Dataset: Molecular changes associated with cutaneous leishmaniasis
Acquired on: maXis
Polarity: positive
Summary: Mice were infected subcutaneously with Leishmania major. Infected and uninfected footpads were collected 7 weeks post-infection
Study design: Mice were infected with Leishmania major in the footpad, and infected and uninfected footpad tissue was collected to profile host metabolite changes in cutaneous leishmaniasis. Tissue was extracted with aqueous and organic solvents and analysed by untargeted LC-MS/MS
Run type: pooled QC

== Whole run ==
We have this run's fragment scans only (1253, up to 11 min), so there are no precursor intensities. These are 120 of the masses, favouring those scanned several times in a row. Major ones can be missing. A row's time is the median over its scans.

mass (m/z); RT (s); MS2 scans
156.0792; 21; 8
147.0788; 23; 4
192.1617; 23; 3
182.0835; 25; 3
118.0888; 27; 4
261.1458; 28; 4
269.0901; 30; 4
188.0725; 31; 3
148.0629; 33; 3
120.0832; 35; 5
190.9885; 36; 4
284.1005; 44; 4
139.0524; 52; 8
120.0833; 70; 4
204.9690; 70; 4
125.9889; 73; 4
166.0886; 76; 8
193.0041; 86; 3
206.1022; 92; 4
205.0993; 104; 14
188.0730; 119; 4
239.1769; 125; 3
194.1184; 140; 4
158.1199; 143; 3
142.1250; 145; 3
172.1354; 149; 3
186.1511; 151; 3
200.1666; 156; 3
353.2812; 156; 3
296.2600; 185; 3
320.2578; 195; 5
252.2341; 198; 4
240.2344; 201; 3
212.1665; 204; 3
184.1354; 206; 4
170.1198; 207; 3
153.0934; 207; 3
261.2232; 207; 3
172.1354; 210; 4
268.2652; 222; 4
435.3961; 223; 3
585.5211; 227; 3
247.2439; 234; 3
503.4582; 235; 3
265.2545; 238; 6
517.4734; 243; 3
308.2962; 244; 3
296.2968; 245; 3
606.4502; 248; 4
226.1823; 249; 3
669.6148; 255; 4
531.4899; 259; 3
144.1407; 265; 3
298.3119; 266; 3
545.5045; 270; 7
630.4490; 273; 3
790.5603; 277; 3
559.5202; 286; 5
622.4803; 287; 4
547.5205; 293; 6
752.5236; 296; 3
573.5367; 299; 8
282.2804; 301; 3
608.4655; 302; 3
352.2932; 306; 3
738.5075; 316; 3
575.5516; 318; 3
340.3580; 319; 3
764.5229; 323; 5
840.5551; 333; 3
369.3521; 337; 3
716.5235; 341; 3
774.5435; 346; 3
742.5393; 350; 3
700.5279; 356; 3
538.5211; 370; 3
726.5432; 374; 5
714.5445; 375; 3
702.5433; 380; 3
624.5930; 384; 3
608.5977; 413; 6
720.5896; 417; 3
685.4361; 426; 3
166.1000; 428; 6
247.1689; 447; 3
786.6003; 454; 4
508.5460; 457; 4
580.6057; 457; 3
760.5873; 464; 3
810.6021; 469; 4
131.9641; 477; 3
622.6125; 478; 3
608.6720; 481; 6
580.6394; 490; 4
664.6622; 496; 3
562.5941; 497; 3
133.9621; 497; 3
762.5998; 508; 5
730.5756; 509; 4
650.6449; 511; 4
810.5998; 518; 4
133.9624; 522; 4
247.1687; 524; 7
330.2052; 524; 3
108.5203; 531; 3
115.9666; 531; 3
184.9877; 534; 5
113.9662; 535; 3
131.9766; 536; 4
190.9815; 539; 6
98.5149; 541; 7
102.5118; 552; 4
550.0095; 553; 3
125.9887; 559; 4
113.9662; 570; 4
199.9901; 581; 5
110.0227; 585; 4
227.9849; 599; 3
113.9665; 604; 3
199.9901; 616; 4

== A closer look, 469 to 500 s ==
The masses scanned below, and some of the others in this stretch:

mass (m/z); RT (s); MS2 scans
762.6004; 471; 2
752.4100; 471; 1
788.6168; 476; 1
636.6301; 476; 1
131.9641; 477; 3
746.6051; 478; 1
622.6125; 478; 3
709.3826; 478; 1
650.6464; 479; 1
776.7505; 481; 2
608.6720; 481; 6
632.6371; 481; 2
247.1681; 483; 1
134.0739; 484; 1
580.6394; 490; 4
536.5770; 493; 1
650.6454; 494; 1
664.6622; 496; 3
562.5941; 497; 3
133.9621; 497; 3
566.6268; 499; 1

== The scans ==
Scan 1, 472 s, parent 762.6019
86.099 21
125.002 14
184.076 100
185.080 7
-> Fragments are those of a phosphatidylcholine. Mass fits PC 34:0, C42H84NO8P, as [M+H]+.
Peak formulas, by exact mass:
  184.076 C12H10NO+

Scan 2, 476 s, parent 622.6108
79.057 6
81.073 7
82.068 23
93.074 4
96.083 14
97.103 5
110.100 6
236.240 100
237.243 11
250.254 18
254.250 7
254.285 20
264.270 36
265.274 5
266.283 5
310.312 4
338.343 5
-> [M+H]+ of Cer 40:1;O2, C40H79NO3 (rule-based lipid annotation).
Peak formulas, by exact mass:
  250.254 C17H32N+
  254.250 C16H32NO+
  254.285 C17H36N+
  264.270 C18H34N+
  266.283 C18H36N+
  310.312 C20H40NO+
  338.343 C22H44NO+

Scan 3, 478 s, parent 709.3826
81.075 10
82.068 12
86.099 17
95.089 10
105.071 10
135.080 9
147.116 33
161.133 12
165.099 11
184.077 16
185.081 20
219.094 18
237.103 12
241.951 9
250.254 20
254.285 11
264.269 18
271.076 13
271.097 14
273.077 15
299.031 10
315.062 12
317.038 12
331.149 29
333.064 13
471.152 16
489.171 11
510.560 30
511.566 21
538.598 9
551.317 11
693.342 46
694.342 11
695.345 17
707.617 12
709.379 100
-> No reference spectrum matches. Formula: undetermined. Low-mass fragments fit 161.133 C12H17+, 105.071 C8H9+.

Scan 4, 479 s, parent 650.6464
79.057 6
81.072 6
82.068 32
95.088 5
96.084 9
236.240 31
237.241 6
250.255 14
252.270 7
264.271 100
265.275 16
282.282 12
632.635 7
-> Cer 42:1;O2, C42H83NO3, [M+H]+; ceramide by its class-specific fragments.
Peak formulas, by exact mass:
  250.255 C17H32N+
  252.270 C17H34N+
  264.271 C18H34N+
  282.282 C18H36NO+
  632.635 C42H82NO2+ (loss of H2O)

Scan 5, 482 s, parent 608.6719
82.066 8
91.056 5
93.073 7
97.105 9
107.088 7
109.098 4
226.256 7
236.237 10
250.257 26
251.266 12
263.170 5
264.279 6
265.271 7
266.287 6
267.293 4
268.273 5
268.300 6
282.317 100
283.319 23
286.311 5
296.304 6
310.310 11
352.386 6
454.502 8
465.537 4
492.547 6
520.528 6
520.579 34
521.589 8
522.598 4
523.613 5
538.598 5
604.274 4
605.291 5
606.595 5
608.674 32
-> Tentative composition C41H86NO+. Estimated probability 0.59.
Peak formulas, by exact mass:
  268.300 C18H38N+
  282.317 C19H40N+
  286.311 C18H40NO+
  454.502 C30H64NO+ (loss of C11H22)
  465.537 C33H69+ (loss of C8H17NO)
  520.579 C36H74N+ (loss of C5H12O)
  522.598 C36H76N+ (loss of C5H10O)
  608.674 C41H86NO+ (precursor)

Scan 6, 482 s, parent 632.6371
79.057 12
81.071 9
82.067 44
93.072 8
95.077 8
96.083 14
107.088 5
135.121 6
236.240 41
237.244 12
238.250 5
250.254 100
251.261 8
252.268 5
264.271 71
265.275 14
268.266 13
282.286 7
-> Appears at about the same time as scan 4, and together they fit one molecule, C42H83NO3, as [M+H]+ there and [M+H-H2O]+ here. Lipid: Cer 42:1;O2 (C42H83NO3, [M+H-H2O]+).
Peak formulas, by exact mass:
  81.071 C6H9+
  250.254 C17H32N+
  252.268 C17H34N+
  264.271 C18H34N+
  268.266 C17H34NO+

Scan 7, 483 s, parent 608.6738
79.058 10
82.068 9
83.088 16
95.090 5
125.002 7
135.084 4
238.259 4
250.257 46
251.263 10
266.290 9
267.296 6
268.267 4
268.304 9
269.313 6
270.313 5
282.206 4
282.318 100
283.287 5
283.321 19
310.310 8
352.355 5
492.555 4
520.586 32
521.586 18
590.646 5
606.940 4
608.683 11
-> Tentative composition C41H86NO+. This scan alone may not settle the call. Estimated probability 0.67.
Peak formulas, by exact mass:
  282.318 C19H40N+
  492.555 C34H70N+ (loss of C7H16O)
  520.586 C36H74N+ (loss of C5H12O)

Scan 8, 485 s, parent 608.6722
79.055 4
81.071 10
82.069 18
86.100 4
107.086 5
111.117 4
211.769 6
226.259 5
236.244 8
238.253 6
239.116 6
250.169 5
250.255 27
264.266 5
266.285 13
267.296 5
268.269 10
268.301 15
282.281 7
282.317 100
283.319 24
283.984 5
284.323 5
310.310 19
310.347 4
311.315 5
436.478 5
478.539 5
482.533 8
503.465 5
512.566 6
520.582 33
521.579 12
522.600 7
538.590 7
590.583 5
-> Tentative composition C41H86NO+. Estimated probability 0.57.
Peak formulas, by exact mass:
  111.117 C8H15+
  238.253 C16H32N+
  266.285 C18H36N+
  268.301 C18H38N+
  282.317 C19H40N+
  310.347 C21H44N+
  478.539 C33H68N+ (loss of C8H18O)
  482.533 C32H68NO+ (loss of C9H18)
  520.582 C36H74N+ (loss of C5H12O)
  522.600 C36H76N+ (loss of C5H10O)
  538.590 C36H76NO+ (loss of C5H10)

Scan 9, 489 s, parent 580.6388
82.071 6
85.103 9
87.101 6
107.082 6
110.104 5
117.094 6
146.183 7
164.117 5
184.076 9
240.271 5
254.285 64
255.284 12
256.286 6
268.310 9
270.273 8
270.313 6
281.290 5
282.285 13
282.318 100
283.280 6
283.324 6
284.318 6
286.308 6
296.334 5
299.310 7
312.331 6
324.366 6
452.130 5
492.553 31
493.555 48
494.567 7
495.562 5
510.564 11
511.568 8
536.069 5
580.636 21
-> Tentative composition C39H82NO+. This scan alone may not settle the call. Estimated probability 0.76.
Peak formulas, by exact mass:
  240.271 C16H34N+
  254.285 C17H36N+
  282.318 C19H40N+
  296.334 C20H42N+
  492.553 C34H70N+ (loss of C5H12O)
  494.567 C34H72N+ (loss of C5H10O)
  510.564 C34H72NO+ (loss of C5H10)
  580.636 C39H82NO+ (precursor)

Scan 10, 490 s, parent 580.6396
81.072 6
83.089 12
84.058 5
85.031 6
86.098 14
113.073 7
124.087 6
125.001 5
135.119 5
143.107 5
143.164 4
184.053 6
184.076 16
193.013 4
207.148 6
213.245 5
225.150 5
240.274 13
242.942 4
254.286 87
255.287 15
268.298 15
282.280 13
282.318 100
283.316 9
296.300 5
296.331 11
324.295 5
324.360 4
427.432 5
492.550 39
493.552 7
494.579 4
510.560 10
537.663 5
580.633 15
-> Tentative composition C39H82NO+.

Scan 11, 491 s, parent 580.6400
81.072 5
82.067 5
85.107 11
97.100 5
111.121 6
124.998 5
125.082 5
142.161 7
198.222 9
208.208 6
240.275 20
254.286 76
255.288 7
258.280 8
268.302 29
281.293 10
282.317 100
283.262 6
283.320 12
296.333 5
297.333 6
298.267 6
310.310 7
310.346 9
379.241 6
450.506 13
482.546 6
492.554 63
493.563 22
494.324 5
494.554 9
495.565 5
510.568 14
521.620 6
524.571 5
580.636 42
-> Tentative composition C39H82NO+. Estimated probability 0.65. Class: Organonitrogen compounds.
Peak formulas, by exact mass:
  97.100 C7H13+
  198.222 C13H28N+
  254.286 C17H36N+
  258.280 C16H36NO+
  268.302 C18H38N+
  282.317 C19H40N+
  296.333 C20H42N+
  310.346 C21H44N+
  450.506 C31H64N+ (loss of C8H18O)
  492.554 C34H70N+ (loss of C5H12O)
  580.636 C39H82NO+ (precursor)

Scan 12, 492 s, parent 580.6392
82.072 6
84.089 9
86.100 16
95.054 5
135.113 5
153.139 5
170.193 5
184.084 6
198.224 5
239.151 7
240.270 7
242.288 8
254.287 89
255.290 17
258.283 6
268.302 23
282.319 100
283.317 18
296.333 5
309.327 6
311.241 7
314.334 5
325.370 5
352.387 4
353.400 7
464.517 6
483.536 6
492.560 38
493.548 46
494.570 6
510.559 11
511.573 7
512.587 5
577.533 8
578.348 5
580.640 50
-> Tentative composition C39H82NO+. This scan alone may not settle the call. Much of the strong signal is not assigned to this ion.

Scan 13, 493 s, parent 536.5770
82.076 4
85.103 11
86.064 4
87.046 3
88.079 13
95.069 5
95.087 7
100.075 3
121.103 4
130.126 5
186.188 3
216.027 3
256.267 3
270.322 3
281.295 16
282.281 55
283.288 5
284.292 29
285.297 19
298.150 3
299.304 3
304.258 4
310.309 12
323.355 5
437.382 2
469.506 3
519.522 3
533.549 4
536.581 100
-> Tentative composition C36H74NO+.

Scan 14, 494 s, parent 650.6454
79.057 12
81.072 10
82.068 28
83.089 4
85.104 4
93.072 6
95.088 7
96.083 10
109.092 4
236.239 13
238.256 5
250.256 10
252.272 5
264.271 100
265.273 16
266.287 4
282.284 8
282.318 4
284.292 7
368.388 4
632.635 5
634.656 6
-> C42H84NO3+; most likely C42H83NO3 as [M+H]+. No structure assigned. This scan alone may not settle the call. Estimated probability 0.76.
Peak formulas, by exact mass:
  236.239 C16H30N+
  264.271 C18H34N+
  266.287 C18H36N+
  282.318 C19H40N+
  368.388 C24H50NO+
  632.635 C42H82NO2+ (loss of H2O)

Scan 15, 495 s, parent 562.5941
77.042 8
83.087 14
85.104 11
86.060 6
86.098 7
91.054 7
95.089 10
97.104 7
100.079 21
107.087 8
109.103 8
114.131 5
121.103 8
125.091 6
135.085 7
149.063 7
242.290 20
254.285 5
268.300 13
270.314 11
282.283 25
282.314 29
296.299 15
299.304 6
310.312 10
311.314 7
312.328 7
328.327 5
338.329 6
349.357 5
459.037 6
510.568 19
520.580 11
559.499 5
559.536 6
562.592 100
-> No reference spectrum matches. Formula: undetermined. Low-mass fragments fit 107.087 C8H11+, 91.054 C7H7+, 86.098 C5H12N+, 86.060 C4H8NO+, 83.087 C6H11+. Commonly read as 91.054 (benzyl or tropylium), 86.098 (leucine or isoleucine immonium), though other structures fit.

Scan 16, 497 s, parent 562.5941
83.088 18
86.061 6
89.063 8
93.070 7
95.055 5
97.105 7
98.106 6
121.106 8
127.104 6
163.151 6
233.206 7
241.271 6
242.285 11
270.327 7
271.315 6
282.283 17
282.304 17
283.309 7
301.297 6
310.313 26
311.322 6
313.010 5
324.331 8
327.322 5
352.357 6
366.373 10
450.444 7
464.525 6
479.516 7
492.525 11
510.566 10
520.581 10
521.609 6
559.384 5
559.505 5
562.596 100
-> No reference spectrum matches. Formula: undetermined. Low-mass fragments fit 93.070 C7H9+, 86.061 C4H8NO+.

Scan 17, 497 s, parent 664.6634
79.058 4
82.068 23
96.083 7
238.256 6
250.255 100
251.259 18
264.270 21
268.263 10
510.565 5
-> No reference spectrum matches. Ranked ion formulas (unconfirmed): C43H86NO3+, score 0.48.

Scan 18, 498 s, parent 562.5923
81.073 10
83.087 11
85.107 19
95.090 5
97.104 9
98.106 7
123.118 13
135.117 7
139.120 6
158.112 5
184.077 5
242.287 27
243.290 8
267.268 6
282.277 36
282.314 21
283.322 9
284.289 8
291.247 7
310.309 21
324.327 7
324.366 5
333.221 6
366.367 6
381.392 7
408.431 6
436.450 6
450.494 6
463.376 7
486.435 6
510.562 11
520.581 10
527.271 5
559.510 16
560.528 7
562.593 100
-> Tentative composition C38H76NO+.

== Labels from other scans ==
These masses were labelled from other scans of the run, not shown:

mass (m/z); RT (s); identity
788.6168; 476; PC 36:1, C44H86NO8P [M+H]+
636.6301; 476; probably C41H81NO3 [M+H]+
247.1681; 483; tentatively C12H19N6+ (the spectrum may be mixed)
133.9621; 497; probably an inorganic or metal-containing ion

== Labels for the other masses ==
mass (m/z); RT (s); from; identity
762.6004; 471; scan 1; PC 34:0, C42H84NO8P [M+H]+
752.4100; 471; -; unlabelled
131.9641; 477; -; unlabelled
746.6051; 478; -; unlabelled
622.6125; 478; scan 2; Cer 40:1;O2, C40H79NO3 [M+H]+
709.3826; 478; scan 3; unlabelled
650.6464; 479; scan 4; Cer 42:1;O2, C42H83NO3 [M+H]+
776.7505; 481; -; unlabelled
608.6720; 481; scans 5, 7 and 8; tentatively C41H86NO+
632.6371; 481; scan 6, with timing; probably [M+H-H2O]+ of the molecule that gives 650.6464 (Cer 42:1;O2)
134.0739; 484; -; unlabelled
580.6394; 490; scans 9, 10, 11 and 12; tentatively C39H82NO+
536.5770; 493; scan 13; tentatively C36H74NO+
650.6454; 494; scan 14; probably C42H83NO3 [M+H]+
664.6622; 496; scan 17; unlabelled
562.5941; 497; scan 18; tentatively C38H76NO+
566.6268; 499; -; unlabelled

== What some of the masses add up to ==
- At 479 s, 2 masses probably come from one molecule, Cer 42:1;O2 (C42H83NO3): 650.6464 [M+H]+ and 632.6371 [M+H-H2O]+.